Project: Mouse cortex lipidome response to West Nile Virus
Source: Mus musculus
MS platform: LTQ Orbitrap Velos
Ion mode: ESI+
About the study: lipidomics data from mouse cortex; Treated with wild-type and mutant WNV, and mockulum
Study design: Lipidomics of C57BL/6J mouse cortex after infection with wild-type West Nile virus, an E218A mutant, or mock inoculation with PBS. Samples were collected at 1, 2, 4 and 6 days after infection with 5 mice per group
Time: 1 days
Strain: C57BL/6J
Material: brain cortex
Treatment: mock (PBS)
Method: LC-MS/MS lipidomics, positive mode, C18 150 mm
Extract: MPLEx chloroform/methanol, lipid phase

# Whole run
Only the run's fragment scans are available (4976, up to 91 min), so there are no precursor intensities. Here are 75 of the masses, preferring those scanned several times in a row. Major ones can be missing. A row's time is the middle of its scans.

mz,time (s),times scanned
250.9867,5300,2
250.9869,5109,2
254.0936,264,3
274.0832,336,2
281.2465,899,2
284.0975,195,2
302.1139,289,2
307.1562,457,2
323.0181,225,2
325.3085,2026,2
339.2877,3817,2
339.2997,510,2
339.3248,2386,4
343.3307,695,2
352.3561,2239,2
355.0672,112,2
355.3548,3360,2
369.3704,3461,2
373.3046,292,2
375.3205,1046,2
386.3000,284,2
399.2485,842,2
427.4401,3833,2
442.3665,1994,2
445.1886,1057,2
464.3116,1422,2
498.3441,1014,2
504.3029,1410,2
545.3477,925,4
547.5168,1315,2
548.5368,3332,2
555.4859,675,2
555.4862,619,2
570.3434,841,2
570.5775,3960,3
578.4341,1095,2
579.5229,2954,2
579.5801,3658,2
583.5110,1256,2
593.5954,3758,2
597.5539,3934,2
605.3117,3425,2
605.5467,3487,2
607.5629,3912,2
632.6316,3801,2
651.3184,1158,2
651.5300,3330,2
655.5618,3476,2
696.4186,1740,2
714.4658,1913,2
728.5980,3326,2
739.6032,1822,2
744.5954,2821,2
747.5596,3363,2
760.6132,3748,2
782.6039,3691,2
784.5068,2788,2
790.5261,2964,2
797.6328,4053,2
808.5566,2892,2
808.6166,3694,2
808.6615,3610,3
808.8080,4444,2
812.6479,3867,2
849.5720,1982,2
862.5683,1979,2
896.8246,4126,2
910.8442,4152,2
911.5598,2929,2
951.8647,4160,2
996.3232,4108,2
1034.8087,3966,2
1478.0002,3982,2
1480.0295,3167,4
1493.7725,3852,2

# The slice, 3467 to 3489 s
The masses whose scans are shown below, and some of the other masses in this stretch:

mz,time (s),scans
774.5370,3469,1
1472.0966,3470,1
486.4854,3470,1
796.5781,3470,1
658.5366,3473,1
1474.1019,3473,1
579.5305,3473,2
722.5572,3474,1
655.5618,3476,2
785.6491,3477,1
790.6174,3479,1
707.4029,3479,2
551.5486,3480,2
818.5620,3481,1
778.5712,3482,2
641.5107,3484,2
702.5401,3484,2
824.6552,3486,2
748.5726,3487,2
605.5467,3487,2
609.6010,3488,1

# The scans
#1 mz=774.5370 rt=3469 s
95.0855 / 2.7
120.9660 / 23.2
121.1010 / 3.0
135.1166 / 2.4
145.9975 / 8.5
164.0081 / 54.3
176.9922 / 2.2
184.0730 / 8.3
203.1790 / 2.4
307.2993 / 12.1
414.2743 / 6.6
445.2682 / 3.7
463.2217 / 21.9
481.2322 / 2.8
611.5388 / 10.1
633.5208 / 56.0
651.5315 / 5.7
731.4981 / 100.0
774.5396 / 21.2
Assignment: Best ion formula, uncertain: C43H78NNaO7P+. A better scan would help confirm this. Confidence 0.71.
Assigned peaks:
- 774.5396 C43H78NNaO7P+ (precursor)
- 731.4981 C41H73NaO7P+ loss of C2H5N
- 463.2217 C23H37NaO6P+
- 307.2993 C21H39O+
- 164.0081 C2H8NNaO4P+
- 145.9975 C2H6NNaO3P+

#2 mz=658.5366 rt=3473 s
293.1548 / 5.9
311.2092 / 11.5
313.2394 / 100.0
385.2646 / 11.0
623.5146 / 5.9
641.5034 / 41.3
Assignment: Best ion formula, uncertain: C41H72NO5+. A better scan would help confirm this. Confidence 0.71.
Assigned peaks:
- 313.2394 C21H31NO+•
- 311.2092 C17H29NO4+•

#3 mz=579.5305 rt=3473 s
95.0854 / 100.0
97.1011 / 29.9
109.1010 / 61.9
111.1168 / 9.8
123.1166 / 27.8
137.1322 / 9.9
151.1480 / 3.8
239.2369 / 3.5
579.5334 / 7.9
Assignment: Best ion formula, uncertain: C37H71O4+.
Assigned peaks:
- 579.5334 C37H71O4+ (precursor)
- 137.1322 C10H17+
- 123.1166 C9H15+
- 111.1168 C8H15+
- 109.1010 C8H13+
- 97.1011 C7H13+
- 95.0854 C7H11+

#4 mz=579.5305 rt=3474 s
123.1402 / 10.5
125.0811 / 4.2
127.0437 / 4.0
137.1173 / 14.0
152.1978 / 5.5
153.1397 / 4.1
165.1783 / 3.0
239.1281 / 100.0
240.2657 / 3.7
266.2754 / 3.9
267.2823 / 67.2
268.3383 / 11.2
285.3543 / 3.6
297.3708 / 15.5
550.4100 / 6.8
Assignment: Composition C37H71O4+; not identified further. A better scan would help confirm this.

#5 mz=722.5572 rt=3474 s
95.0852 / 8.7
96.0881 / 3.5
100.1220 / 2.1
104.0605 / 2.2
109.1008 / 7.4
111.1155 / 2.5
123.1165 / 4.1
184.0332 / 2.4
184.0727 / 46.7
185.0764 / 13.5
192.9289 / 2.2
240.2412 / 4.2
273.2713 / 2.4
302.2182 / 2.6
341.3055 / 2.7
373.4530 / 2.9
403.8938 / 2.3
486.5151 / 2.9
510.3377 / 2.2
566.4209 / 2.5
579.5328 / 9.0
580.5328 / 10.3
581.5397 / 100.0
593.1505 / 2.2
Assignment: Precursor loses C2H8NO4P to 581.5397. Small ions: 109.1008 C8H13+, 95.0852 C7H11+.

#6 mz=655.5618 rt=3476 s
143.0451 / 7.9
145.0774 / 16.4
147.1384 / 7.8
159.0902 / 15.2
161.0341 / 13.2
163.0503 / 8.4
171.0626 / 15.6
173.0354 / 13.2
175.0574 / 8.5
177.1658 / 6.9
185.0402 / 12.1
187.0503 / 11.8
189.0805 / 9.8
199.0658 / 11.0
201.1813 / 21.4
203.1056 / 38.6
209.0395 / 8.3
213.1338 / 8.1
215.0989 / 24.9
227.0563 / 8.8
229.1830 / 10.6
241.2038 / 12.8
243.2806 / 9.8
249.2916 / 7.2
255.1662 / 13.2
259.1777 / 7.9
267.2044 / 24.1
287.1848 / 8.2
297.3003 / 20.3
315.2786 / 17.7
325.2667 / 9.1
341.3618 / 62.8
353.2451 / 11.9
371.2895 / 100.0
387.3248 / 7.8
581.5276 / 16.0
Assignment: Composition C43H75O4+; not identified further. A better scan would help confirm this.

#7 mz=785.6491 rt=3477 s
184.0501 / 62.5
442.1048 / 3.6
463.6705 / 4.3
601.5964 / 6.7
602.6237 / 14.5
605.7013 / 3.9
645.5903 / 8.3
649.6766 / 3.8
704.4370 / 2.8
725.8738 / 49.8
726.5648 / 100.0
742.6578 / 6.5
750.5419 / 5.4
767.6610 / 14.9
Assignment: Best ion formula, uncertain: C45H90N2O6P+.

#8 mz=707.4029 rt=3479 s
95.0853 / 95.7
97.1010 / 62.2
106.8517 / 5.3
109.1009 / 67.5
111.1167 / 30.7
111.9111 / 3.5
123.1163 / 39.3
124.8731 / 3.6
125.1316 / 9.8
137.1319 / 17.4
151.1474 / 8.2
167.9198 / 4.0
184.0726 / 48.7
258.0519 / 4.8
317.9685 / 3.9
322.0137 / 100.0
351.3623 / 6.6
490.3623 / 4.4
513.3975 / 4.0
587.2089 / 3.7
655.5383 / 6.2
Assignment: Small ions: 151.1474 C11H19+, 137.1319 C10H17+, 125.1316 C9H17+, 123.1163 C9H15+, 111.1167 C8H15+, 109.1009 C8H13+, 97.1010 C7H13+, 95.0853 C7H11+.

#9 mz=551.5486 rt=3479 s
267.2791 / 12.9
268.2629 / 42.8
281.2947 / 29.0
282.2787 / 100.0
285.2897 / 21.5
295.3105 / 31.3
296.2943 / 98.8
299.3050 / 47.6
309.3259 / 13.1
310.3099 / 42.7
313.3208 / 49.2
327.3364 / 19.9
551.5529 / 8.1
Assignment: [M+H]+ of C35H70N2O2; a weak lead is N-[2-(hexadecanoylamino)ethyl]heptadecanamide, CCCCCCCCCCCCCCCCC(=O)NCCNC(=O)CCCCCCCCCCCCCCC or something close to it. Confidence 0.57. Class: Fatty Acyls.
Assigned peaks:
- 551.5529 C35H71N2O2+ (precursor)
- 327.3364 C20H43N2O+
- 313.3208 C19H41N2O+
- 310.3099 C20H40NO+
- 309.3259 C20H41N2+
- 299.3050 C18H39N2O+
- 296.2943 C19H38NO+
- 295.3105 C19H39N2+
- 285.2897 C17H37N2O+
- 282.2787 C18H36NO+
- 281.2947 C18H37N2+
- 268.2629 C17H34NO+
- 267.2791 C17H35N2+

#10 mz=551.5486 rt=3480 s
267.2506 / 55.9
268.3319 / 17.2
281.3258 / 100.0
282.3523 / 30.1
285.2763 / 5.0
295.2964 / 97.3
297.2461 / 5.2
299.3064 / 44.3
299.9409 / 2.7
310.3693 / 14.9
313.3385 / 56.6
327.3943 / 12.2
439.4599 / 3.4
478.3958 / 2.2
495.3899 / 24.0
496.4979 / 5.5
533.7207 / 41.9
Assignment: Composition C35H71N2O2+; not identified further. A better scan would help confirm this. Much of the strong signal is not assigned to this ion.

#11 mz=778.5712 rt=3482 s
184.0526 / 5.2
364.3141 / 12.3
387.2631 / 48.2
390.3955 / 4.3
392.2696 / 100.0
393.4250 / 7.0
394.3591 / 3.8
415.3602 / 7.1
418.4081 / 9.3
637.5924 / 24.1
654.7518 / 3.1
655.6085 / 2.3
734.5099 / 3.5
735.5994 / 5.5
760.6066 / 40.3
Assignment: Composition C45H81NO7P+; not identified further. Confidence 0.98. Class: Glycerophospholipids. A better scan would help confirm this.
Assigned peaks:
- 637.5924 C44H77O2+

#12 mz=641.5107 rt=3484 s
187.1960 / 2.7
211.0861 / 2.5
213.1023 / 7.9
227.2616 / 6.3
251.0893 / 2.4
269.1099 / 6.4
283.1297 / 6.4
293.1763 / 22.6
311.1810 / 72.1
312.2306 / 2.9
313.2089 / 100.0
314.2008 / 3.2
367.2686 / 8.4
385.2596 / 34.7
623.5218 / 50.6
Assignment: Composition C41H69O5+; not identified further. A better scan would help confirm this.

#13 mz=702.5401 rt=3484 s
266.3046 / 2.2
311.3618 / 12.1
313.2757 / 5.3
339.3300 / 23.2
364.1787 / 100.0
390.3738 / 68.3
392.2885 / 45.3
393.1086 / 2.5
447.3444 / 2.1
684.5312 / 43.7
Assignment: Best ion formula, uncertain: C39H77NO7P+. Confidence 0.65.
Assigned peaks:
- 684.5312 C39H75NO6P+ loss of H2O
- 390.3738 C26H48NO+
- 364.1787 C20H29O4P+•

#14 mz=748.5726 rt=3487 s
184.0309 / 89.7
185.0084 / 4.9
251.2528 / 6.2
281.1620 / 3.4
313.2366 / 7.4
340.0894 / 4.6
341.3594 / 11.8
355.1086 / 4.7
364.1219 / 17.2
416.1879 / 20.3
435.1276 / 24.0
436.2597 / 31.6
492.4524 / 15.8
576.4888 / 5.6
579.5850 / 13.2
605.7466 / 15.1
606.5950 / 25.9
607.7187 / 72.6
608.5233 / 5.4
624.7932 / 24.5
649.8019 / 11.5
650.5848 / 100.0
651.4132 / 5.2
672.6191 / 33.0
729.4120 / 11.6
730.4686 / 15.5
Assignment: Best ion formula, uncertain: C41H81NO8P+. The selected precursor is its M+2 isotope peak.

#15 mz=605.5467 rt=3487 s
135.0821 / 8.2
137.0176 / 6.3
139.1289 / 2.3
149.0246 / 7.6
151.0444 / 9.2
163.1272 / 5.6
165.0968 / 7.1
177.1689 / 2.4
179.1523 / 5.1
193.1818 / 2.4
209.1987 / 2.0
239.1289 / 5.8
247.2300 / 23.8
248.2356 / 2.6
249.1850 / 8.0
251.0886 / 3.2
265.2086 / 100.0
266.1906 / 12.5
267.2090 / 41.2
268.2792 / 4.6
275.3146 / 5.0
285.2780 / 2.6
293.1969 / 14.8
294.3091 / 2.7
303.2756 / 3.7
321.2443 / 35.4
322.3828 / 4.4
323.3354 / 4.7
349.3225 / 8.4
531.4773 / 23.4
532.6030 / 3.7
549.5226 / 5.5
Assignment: Composition C39H73O4+; not identified further. A better scan would help confirm this.

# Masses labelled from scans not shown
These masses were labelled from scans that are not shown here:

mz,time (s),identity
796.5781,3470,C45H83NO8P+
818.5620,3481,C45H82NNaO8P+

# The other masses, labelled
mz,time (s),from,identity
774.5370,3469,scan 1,tentatively C43H78NNaO7P+
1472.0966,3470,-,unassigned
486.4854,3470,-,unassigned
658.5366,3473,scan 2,tentatively C41H72NO5+
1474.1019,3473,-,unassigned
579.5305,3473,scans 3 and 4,tentatively C37H71O4+
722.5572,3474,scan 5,unassigned
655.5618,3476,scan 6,probably C43H75O4+
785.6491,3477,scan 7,tentatively C45H90N2O6P+
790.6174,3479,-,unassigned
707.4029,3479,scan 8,unassigned
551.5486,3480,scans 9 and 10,"tentatively N-[2-(hexadecanoylamino)ethyl]heptadecanamide or an isomer, C35H70N2O2 [M+H]+, usually a lab contaminant"
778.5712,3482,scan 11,probably C45H81NO7P+
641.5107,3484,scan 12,probably C41H69O5+
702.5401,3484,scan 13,tentatively C39H77NO7P+
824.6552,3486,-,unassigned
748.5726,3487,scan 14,perhaps an isotope peak of C41H81NO8P+
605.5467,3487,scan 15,probably C39H73O4+
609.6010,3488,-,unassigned